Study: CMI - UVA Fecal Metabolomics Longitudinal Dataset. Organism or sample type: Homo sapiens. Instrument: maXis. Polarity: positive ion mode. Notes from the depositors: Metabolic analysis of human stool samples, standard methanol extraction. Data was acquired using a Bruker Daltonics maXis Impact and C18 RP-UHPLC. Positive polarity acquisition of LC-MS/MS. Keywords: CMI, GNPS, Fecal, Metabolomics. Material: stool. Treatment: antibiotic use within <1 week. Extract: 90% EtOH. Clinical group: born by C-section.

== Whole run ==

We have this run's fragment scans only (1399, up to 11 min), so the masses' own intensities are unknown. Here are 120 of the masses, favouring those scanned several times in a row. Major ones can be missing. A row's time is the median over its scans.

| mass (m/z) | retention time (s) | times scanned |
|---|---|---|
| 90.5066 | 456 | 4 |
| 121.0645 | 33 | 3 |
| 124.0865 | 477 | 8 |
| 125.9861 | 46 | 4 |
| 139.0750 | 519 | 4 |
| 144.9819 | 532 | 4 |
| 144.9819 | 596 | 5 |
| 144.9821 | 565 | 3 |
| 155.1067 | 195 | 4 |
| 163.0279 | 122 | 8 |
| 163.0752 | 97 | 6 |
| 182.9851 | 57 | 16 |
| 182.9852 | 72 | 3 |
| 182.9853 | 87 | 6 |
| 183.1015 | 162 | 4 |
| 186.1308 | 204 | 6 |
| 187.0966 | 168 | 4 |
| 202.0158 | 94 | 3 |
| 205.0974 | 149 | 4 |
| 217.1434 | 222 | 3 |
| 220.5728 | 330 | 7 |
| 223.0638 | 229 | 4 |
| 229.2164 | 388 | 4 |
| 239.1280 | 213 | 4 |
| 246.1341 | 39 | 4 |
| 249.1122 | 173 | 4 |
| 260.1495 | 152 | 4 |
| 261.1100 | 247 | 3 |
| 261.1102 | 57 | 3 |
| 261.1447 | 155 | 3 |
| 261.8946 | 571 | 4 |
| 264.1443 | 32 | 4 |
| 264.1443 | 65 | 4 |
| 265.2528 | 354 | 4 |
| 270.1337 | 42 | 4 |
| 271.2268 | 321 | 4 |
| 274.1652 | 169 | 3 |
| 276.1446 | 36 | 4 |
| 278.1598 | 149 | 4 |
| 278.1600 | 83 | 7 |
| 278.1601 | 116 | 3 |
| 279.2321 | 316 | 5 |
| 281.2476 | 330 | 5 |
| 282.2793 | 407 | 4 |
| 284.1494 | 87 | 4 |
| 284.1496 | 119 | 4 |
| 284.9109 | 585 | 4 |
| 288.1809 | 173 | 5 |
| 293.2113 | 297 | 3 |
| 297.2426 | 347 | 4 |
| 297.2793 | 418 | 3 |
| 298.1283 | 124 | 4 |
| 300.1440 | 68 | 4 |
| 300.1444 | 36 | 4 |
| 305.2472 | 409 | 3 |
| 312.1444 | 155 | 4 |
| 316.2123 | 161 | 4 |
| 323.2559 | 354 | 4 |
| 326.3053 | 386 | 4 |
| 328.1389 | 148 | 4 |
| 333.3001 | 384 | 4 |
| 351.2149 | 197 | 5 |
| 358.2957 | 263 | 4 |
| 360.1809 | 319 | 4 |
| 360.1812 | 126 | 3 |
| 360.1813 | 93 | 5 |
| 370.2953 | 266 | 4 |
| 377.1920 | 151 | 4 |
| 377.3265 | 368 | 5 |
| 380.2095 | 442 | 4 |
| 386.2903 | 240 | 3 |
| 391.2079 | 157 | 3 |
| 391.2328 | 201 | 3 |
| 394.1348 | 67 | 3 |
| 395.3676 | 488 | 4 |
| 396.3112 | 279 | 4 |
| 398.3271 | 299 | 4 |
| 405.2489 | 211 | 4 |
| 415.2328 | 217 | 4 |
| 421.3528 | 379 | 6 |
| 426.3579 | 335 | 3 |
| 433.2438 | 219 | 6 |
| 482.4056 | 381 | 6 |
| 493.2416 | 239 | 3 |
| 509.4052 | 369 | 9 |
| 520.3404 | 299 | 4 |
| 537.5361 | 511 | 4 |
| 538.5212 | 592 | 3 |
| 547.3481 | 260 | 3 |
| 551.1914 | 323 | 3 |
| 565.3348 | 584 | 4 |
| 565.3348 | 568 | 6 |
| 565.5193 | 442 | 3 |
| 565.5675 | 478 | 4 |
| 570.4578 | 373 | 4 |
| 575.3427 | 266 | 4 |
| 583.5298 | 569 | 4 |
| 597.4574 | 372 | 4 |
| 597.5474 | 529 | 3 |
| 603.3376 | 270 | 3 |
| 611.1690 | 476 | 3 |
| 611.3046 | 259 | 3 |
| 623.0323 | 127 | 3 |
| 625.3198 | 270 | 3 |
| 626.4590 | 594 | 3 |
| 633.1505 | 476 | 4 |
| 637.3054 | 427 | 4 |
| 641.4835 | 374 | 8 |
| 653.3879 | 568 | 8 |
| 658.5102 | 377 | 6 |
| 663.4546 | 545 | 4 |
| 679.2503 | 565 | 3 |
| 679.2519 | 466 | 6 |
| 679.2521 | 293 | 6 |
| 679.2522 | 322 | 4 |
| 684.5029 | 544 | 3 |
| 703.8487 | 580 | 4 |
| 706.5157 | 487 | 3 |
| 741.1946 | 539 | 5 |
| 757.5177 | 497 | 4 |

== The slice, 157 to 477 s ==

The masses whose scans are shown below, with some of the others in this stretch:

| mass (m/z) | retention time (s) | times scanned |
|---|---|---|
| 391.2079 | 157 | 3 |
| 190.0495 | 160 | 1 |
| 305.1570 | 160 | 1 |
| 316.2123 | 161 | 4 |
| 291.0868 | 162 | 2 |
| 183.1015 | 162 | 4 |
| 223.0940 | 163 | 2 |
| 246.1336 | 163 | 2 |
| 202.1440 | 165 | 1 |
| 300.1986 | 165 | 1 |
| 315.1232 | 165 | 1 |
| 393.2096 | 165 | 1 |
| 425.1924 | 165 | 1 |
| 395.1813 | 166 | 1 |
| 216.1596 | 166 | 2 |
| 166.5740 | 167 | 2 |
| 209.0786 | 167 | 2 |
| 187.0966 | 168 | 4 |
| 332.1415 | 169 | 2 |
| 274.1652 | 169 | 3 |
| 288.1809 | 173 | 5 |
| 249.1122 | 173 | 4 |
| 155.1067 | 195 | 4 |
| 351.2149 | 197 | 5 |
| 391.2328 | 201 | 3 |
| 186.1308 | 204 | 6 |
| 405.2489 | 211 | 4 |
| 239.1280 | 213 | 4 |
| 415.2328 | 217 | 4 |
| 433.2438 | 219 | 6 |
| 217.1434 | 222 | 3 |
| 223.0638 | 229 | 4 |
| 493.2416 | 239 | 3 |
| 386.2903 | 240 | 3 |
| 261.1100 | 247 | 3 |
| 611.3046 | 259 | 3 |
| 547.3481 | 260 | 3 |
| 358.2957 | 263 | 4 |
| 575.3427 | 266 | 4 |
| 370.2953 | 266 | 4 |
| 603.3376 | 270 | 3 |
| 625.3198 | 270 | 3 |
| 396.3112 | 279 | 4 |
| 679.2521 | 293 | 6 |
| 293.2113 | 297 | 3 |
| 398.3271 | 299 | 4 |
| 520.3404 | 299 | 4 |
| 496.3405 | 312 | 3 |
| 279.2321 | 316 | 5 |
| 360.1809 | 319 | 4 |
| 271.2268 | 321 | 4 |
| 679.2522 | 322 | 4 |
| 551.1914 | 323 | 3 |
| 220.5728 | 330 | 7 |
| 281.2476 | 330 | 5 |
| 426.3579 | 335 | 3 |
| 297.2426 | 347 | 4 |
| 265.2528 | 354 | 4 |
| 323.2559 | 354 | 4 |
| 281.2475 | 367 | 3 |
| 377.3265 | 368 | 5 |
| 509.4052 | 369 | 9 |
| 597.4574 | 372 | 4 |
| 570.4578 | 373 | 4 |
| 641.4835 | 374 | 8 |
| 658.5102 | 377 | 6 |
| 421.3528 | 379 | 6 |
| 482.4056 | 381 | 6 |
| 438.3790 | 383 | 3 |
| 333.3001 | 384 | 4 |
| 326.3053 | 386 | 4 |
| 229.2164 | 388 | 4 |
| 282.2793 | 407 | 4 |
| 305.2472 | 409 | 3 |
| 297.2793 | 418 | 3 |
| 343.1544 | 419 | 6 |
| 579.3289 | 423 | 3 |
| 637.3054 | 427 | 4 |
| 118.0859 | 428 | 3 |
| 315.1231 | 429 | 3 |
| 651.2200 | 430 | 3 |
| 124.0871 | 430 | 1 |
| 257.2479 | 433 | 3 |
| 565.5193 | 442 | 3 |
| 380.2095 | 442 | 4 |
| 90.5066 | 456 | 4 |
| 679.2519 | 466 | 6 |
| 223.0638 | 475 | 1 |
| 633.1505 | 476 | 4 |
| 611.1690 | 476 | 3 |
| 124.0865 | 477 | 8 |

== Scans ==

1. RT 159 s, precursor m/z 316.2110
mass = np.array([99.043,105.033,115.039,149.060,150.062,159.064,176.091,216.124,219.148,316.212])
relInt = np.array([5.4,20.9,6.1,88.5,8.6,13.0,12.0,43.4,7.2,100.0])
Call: Tentatively COC(=O)CCC(=O)OCCN1C(C)(C)CC(O)CC1(C)C or a related isomer (C16H29NO5, [M+H]+).
Ranked candidates for C16H29NO5 [M+H]+:
  COC(=O)CCC(=O)OCCN1C(C)(C)CC(O)CC1(C)C: 0.41
  C=C(CC(=O)OC)OOCCN1C(C)(C)CC(O)CC1(C)C: 0.07
  COC(=O)CCC(=O)OCCN1C(C)(C)CCC(O)C1(C)C: 0.05
  something else: 0.47
Peak assignments:
  216.124 = C10H18NO4+
  176.091 = C7H14NO4+
  159.064 = C7H11O4+
  149.060 = C9H9O2+
  115.039 = C5H7O3+
  105.033 = C7H5O+

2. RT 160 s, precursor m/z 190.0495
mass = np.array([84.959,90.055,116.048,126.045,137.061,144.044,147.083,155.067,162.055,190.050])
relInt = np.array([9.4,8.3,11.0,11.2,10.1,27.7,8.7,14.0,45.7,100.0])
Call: Ion formula C10H8NO3+; adduct and structure open.

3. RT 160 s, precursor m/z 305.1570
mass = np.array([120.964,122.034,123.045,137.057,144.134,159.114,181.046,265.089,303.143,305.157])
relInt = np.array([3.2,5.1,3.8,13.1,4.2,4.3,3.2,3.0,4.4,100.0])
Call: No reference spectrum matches. No confident formula.

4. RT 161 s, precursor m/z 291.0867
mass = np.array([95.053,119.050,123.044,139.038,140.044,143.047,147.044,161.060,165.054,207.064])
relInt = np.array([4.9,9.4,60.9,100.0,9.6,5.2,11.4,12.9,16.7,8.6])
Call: [M+H]+ of C15H14O6, probably epicatechin, Oc1cc(O)c2c(c1)OC(c1ccc(O)c(O)c1)C(O)C2. Class: Flavonoids.
Ranked candidates for C15H14O6 [M+H]+:
  epicatechin, Oc1cc(O)c2c(c1)OC(c1ccc(O)c(O)c1)C(O)C2: 0.80
  something else: 0.20
Peak assignments:
  207.064 = C11H11O4+
  165.054 = C9H9O3+
  161.060 = C10H9O2+
  147.044 = C9H7O2+
  139.038 = C7H7O3+
  123.044 = C7H7O2+

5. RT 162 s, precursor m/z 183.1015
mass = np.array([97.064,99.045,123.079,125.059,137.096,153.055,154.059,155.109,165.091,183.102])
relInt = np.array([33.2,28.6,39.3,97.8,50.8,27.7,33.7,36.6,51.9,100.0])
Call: Ion formula C10H15O3+; adduct and structure open. This scan alone may not settle the call.

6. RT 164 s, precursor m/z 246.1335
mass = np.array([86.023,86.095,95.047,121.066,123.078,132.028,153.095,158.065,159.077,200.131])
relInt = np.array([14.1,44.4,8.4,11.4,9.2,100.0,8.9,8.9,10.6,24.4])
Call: C11H20NO5+; most likely C11H19NO5 as [M+H]+. No structure assigned. Class: Carboxylic acids and derivatives.
Peak assignments:
  132.028 = C4H6NO4+
  86.023 = C3H4NO2+

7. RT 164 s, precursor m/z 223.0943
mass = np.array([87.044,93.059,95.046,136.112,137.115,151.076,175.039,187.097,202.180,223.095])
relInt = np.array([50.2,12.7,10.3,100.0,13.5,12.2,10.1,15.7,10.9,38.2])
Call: Best ion formula, uncertain: C10H16NaO4+. This scan alone may not settle the call.

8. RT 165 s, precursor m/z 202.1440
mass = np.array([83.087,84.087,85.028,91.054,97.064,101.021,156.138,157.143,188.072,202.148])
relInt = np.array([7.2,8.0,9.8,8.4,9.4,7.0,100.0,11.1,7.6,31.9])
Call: C10H20NO3+; most likely C10H19NO3 as [M+H]+. No structure assigned.
Peak assignments:
  156.138 = C9H18NO+
  91.054 = C7H7+
  85.028 = C4H5O2+

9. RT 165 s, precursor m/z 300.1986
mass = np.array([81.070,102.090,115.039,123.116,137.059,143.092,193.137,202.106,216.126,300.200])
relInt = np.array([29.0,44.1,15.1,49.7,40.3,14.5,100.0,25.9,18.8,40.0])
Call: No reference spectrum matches. No confident formula. Low-mass fragments fit 123.116 C9H15+, 81.070 C6H9+.

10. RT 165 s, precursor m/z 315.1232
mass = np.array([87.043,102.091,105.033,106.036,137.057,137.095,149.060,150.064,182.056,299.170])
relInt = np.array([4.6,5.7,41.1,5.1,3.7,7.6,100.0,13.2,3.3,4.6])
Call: Tentatively Diethylene glycol dibenzoate, O=C(OCCOCCOC(=O)c1ccccc1)c1ccccc1 or a related isomer (C18H18O5, [M+H]+). This scan alone may not settle the call.
Ranked candidates for C18H18O5 [M+H]+:
  Diethylene glycol dibenzoate, O=C(OCCOCCOC(=O)c1ccccc1)c1ccccc1: 0.39
  something else: 0.61
Peak assignments:
  149.060 = C9H9O2+
  137.095 = C9H13O+
  105.033 = C7H5O+
  87.043 = C4H7O2+

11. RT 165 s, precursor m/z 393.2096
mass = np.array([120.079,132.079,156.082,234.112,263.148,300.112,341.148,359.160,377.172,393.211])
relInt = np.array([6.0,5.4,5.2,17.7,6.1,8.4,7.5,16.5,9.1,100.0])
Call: Ion formula C16H34NaO9+; adduct and structure open. Another ion of the same compound would help confirm this.

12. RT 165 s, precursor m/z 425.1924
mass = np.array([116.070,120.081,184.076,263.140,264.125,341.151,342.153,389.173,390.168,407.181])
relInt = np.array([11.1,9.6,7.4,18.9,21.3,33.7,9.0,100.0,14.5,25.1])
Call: Ion formula C20H29N2O8+; adduct and structure open. This scan alone may not settle the call.

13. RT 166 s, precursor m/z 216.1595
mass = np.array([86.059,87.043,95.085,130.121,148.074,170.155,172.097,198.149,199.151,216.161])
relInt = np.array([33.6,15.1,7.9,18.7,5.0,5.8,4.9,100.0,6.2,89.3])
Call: C11H22NO3+; most likely C11H21NO3 as [M+H]+. No structure assigned. This scan alone may not settle the call.
Peak assignments:
  216.161 = C11H22NO3+ precursor
  198.149 = C11H20NO2+
  172.097 = C8H14NO3+
  170.155 = C10H20NO+
  95.085 = C7H11+
  86.059 = C4H8NO+

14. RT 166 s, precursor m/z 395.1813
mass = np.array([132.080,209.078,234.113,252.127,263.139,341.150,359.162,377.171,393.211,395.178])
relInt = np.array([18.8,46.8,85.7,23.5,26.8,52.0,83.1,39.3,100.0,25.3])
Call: Ion formula C19H27N2O7+; adduct and structure open. This scan alone may not settle the call.

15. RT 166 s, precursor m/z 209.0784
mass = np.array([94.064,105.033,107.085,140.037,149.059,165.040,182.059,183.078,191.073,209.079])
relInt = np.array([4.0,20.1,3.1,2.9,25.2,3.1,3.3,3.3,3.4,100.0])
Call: Best ion formula, uncertain: C9H14NaO4+.
Peak assignments:
  209.079 = C9H14NaO4+ precursor
  149.059 = C9H9O2+
  107.085 = C8H11+
  105.033 = C7H5O+

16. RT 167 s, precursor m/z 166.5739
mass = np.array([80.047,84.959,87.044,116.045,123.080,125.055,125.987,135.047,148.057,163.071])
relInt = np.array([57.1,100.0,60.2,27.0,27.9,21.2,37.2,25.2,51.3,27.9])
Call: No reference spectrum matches. No confident formula.

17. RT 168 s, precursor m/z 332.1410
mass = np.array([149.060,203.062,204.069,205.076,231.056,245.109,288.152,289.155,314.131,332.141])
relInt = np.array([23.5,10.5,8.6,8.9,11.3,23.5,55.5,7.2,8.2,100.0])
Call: C17H19FN3O3+; most likely C17H18FN3O3 as [M+H]+. No structure assigned. Class: Quinolines and derivatives.
Peak assignments:
  332.141 = C17H19FN3O3+ precursor
  314.131 = C17H17FN3O2+
  245.109 = C14H14FN2O+
  231.056 = C12H8FN2O2+
  203.062 = C11H8FN2O+
  149.060 = C9H9O2+

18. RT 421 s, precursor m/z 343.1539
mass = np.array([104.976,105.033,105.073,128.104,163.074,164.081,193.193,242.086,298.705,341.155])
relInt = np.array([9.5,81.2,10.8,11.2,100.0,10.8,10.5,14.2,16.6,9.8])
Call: Likely Di(propylene glycol) dibenzoate, CC(COCC(C)OC(=O)c1ccccc1)OC(=O)c1ccccc1 or a close isomer (C20H22O5, [M+H]+). Class: Benzene and substituted derivatives.
Ranked candidates for C20H22O5 [M+H]+:
  Di(propylene glycol) dibenzoate, CC(COCC(C)OC(=O)c1ccccc1)OC(=O)c1ccccc1: 0.43
  3-(2-benzoyloxypropoxy)propyl benzoate, CC(COCCCOC(=O)c1ccccc1)OC(=O)c1ccccc1: 0.12
  2-(2-benzoyloxypropoxy)propyl benzoate, CC(COC(=O)c1ccccc1)OCC(C)OC(=O)c1ccccc1: 0.11
  3-(3-benzoyloxypropoxy)propyl benzoate, O=C(OCCCOCCCOC(=O)c1ccccc1)c1ccccc1: 0.10
  something else: 0.24
Peak assignments:
  163.074 = C10H11O2+
  105.033 = C7H5O+

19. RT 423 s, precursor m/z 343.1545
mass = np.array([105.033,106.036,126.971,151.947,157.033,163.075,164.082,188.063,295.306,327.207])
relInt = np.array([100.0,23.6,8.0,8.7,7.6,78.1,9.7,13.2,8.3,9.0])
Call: Likely Di(propylene glycol) dibenzoate, CC(COCC(C)OC(=O)c1ccccc1)OC(=O)c1ccccc1 or a close isomer (C20H22O5, [M+H]+). Class: Benzene and substituted derivatives.
Ranked candidates for C20H22O5 [M+H]+:
  Di(propylene glycol) dibenzoate, CC(COCC(C)OC(=O)c1ccccc1)OC(=O)c1ccccc1: 0.29
  2-(2-benzoyloxypropoxy)propyl benzoate, CC(COC(=O)c1ccccc1)OCC(C)OC(=O)c1ccccc1: 0.15
  3-(3-benzoyloxypropoxy)propyl benzoate, O=C(OCCCOCCCOC(=O)c1ccccc1)c1ccccc1: 0.11
  2-(1-benzoyloxypropan-2-yloxy)propyl benzoate, CC(COC(=O)c1ccccc1)OC(C)COC(=O)c1ccccc1: 0.06
  something else: 0.39
Peak assignments:
  163.075 = C10H11O2+
  105.033 = C7H5O+

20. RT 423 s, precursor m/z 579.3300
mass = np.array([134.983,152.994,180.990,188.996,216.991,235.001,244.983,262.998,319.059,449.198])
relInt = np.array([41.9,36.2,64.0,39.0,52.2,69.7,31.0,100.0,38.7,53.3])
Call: Best ion formula, uncertain: C28H52O10P+.
Peak assignments:
  235.001 = C7H8O7P+
  180.990 = C4H6O6P+
  152.994 = C3H6O5P+
  134.983 = C3H4O4P+

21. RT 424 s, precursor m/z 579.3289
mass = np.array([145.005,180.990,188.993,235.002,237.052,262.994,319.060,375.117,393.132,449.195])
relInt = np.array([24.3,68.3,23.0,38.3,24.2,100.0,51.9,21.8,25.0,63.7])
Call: Best ion formula, uncertain: C28H52O10P+.
Peak assignments:
  262.994 = C8H8O8P+
  237.052 = C8H14O6P+
  180.990 = C4H6O6P+
  145.005 = C5H6O3P+

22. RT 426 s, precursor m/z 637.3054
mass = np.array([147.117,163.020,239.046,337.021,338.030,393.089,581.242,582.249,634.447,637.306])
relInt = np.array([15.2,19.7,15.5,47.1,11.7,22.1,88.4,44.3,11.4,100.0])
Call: C33H51O8P2+; most likely C33H50O8P2 as [M+H]+. No structure assigned. This scan alone may not settle the call.
Ranked candidates for C33H50O8P2 [M+H]+:
  CC(C)(C)c1ccc(OP2(=O)OCC3(CO2)COP(=O)(Oc2ccc(C(C)(C)C)cc2C(C)(C)C)OC3)c(C(C)(C)C)c1: 0.35
  something else: 0.65
Peak assignments:
  637.306 = C33H51O8P2+ precursor
  582.249 = C29H44O8P2+•
  581.242 = C29H43O8P2+
  239.046 = C11H12O4P+
  147.117 = C11H15+

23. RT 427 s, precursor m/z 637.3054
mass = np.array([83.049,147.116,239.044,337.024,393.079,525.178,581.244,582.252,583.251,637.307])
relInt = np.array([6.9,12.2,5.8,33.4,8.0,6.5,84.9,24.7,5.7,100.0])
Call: Best ion formula, uncertain: C33H51O8P2+.
Ranked candidates for C33H50O8P2 [M+H]+:
  CC(C)(C)c1ccc(OP2(=O)OCC3(CO2)COP(=O)(Oc2ccc(C(C)(C)C)cc2C(C)(C)C)OC3)c(C(C)(C)C)c1: 0.47
  something else: 0.53
Peak assignments:
  637.307 = C33H51O8P2+ precursor
  581.244 = C29H43O8P2+
  525.178 = C25H35O8P2+
  337.024 = C11H15O8P2+
  239.044 = C4H17O7P2+
  147.116 = C11H15+
  83.049 = C5H7O+

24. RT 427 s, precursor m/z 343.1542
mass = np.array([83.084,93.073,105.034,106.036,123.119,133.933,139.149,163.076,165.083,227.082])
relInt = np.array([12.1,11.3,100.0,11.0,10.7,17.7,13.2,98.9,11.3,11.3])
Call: Likely Di(propylene glycol) dibenzoate, CC(COCC(C)OC(=O)c1ccccc1)OC(=O)c1ccccc1 or a close isomer (C20H22O5, [M+H]+). Class: Benzene and substituted derivatives.
Ranked candidates for C20H22O5 [M+H]+:
  Di(propylene glycol) dibenzoate, CC(COCC(C)OC(=O)c1ccccc1)OC(=O)c1ccccc1: 0.42
  2-(2-benzoyloxypropoxy)propyl benzoate, CC(COC(=O)c1ccccc1)OCC(C)OC(=O)c1ccccc1: 0.25
  3-(3-benzoyloxypropoxy)propyl benzoate, O=C(OCCCOCCCOC(=O)c1ccccc1)c1ccccc1: 0.09
  3-(2-benzoyloxypropoxy)propyl benzoate, CC(COCCCOC(=O)c1ccccc1)OC(=O)c1ccccc1: 0.04
  something else: 0.20
Peak assignments:
  163.076 = C10H11O2+
  105.034 = C7H5O+

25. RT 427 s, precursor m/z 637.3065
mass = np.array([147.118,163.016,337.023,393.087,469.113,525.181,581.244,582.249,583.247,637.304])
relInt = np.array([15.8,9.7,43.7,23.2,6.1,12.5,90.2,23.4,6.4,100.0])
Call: Best ion formula, uncertain: C33H51O8P2+.
Ranked candidates for C33H50O8P2 [M+H]+:
  CC(C)(C)c1ccc(OP2(=O)OCC3(CO2)COP(=O)(Oc2ccc(C(C)(C)C)cc2C(C)(C)C)OC3)c(C(C)(C)C)c1: 0.47
  something else: 0.53
Peak assignments:
  637.304 = C33H51O8P2+ precursor
  581.244 = C29H43O8P2+
  525.181 = C25H35O8P2+
  393.087 = C15H23O8P2+
  337.023 = C11H15O8P2+
  163.016 = C5H8O4P+

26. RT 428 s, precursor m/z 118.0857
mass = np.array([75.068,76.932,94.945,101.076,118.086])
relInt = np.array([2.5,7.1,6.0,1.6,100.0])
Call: Likely inorganic or metal-containing ion. This scan alone may not settle the call.

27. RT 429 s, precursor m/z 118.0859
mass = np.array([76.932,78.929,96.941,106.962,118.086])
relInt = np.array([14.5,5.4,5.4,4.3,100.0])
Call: Best ion formula, uncertain: C5H12NO2+. This scan alone may not settle the call.

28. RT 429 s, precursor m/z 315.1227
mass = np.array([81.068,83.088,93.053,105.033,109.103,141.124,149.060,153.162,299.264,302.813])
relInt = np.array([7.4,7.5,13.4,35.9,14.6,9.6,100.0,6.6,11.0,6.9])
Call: Tentatively Diethylene glycol dibenzoate, O=C(OCCOCCOC(=O)c1ccccc1)c1ccccc1 or a related isomer (C18H18O5, [M+H]+).
Ranked candidates for C18H18O5 [M+H]+:
  Diethylene glycol dibenzoate, O=C(OCCOCCOC(=O)c1ccccc1)c1ccccc1: 0.43
  something else: 0.57
Peak assignments:
  149.060 = C9H9O2+
  105.033 = C7H5O+

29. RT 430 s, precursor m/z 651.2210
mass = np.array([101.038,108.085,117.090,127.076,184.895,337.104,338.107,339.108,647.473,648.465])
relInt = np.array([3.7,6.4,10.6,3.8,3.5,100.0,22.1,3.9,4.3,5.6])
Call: Best ion formula, uncertain: C36H36NaO10+.
Peak assignments:
  337.104 = C18H18NaO5+
  117.090 = C6H13O2+

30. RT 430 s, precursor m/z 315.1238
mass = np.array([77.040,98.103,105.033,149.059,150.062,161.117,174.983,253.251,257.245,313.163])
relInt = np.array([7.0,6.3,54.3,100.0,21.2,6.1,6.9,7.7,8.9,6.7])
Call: Likely Diethylene glycol dibenzoate, O=C(OCCOCCOC(=O)c1ccccc1)c1ccccc1 or a close isomer (C18H18O5, [M+H]+).
Ranked candidates for C18H18O5 [M+H]+:
  Diethylene glycol dibenzoate, O=C(OCCOCCOC(=O)c1ccccc1)c1ccccc1: 0.42
  something else: 0.58
Peak assignments:
  149.059 = C9H9O2+
  105.033 = C7H5O+

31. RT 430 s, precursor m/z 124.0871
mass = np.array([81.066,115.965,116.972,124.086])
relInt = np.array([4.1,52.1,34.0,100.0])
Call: Best ion formula, uncertain: C6H10N3+.

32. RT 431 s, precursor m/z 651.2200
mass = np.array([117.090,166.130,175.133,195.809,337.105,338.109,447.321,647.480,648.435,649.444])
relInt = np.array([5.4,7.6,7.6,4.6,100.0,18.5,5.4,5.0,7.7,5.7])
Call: Best ion formula, uncertain: C36H36NaO10+.
Peak assignments:
  175.133 = C9H19O3+
  117.090 = C6H13O2+

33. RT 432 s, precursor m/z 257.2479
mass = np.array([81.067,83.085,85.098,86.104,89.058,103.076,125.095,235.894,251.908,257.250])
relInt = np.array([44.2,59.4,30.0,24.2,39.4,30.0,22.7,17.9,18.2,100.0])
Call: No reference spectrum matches. No confident formula. Low-mass fragments fit 83.085 C6H11+.

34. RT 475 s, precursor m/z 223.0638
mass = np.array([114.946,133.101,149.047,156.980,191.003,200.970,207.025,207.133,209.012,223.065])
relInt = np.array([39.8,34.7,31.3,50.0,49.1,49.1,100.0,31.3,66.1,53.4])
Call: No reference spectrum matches. No confident formula.

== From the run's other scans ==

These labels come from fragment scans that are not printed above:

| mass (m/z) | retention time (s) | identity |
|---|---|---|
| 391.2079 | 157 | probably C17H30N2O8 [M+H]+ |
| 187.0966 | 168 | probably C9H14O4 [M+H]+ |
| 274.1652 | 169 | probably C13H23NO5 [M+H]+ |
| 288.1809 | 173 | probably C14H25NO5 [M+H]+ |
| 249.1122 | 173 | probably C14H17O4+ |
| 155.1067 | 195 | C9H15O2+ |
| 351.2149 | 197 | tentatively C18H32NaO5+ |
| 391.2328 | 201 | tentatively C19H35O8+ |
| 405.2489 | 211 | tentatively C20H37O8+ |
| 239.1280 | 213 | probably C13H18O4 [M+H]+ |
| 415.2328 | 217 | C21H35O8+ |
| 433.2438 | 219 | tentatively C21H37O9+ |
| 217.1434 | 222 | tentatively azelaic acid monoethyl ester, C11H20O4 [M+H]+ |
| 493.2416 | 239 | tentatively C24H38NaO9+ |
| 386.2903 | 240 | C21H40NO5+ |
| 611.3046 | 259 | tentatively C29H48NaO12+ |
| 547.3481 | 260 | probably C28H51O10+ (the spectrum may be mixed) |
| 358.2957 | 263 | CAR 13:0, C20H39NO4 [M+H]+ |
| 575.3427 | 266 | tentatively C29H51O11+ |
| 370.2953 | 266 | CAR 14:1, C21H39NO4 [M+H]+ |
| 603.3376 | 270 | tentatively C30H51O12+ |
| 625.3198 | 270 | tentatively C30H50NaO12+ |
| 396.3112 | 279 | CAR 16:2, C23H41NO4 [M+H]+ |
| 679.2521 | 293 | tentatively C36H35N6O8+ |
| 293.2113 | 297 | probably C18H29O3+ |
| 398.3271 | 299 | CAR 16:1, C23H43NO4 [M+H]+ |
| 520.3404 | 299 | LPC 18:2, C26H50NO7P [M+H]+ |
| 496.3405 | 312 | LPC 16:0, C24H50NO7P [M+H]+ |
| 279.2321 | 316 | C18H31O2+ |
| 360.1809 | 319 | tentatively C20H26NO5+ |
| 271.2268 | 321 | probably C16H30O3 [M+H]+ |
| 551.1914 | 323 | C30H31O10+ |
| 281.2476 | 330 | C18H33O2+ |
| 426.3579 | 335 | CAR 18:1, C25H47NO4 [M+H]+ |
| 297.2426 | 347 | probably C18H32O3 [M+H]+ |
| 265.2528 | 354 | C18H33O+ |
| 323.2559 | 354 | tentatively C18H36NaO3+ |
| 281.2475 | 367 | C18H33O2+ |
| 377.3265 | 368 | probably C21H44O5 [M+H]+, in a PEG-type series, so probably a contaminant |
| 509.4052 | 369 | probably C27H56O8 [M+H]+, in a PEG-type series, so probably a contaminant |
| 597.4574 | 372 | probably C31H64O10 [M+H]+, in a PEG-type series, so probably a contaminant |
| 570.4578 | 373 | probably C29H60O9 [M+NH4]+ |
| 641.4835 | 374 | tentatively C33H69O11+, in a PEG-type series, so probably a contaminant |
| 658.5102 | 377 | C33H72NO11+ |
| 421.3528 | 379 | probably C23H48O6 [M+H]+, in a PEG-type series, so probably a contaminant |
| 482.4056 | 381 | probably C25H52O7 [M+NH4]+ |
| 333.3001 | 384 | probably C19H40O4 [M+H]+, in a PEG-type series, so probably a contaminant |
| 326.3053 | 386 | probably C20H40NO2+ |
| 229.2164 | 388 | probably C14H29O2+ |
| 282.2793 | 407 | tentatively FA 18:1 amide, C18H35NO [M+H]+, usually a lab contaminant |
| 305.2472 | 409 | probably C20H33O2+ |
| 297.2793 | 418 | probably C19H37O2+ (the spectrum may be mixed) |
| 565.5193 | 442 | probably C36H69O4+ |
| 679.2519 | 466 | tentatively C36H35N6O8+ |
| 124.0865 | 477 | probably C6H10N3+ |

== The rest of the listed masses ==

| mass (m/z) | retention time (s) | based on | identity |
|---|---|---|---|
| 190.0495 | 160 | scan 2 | probably C10H8NO3+ |
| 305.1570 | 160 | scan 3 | unassigned |
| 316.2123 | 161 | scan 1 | tentatively COC(=O)CCC(=O)OCCN1C(C)(C)CC(O)CC1(C)C or an isomer, C16H29NO5 [M+H]+, usually a lab contaminant |
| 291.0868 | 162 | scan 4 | likely epicatechin, C15H14O6 [M+H]+ |
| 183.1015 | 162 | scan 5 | probably C10H15O3+ |
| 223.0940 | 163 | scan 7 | tentatively C10H16NaO4+ |
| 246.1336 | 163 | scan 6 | probably C11H19NO5 [M+H]+ |
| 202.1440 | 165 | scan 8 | probably C10H19NO3 [M+H]+ |
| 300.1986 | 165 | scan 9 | unassigned |
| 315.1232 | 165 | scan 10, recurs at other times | tentatively Diethylene glycol dibenzoate or an isomer, C18H18O5 [M+H]+, usually a lab contaminant (perhaps background, or a peak's tail) |
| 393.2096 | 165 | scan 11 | probably C16H34NaO9+ |
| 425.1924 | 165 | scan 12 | probably C20H29N2O8+ |
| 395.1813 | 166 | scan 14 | probably C19H27N2O7+ |
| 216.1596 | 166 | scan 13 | probably C11H21NO3 [M+H]+ |
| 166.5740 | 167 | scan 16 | unassigned |
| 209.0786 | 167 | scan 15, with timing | probably [M+Na]+ of the molecule that gives 187.0966 (C9H14O4) |
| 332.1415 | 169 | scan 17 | probably C17H18FN3O3 [M+H]+ |
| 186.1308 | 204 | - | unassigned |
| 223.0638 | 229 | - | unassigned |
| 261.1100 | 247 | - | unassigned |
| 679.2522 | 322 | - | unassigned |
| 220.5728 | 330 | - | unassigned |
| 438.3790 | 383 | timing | probably [M+NH4]+ of the molecule that gives 421.3528 (C23H48O6), in a PEG-type series, so probably a contaminant |
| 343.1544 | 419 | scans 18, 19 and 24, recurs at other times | likely Di(propylene glycol) dibenzoate or an isomer, C20H22O5 [M+H]+, usually a lab contaminant (perhaps background, or a peak's tail) |
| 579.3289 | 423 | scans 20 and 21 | tentatively C28H52O10P+ |
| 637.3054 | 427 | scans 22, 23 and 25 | probably C33H50O8P2 [M+H]+ |
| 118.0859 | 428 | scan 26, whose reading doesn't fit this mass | unassigned |
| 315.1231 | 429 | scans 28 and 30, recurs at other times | likely Diethylene glycol dibenzoate or an isomer, C18H18O5 [M+H]+, usually a lab contaminant (perhaps background, or a peak's tail) |
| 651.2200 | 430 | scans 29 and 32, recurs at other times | tentatively C36H36NaO10+ (perhaps background, or a peak's tail) |
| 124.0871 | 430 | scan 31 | tentatively C6H10N3+ |
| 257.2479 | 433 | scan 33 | unassigned |
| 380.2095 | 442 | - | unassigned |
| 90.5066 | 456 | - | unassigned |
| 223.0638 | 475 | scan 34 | unassigned |
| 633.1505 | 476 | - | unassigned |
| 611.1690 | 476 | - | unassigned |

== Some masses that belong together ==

- At 168 s, 2 masses probably come from one molecule, C9H14O4: 187.0966 [M+H]+ and 209.0786 [M+Na]+.
- At 379 s, 2 masses probably come from one molecule, C23H48O6, in a PEG-type series, so probably a contaminant: 421.3528 [M+H]+ and 438.3790 [M+NH4]+.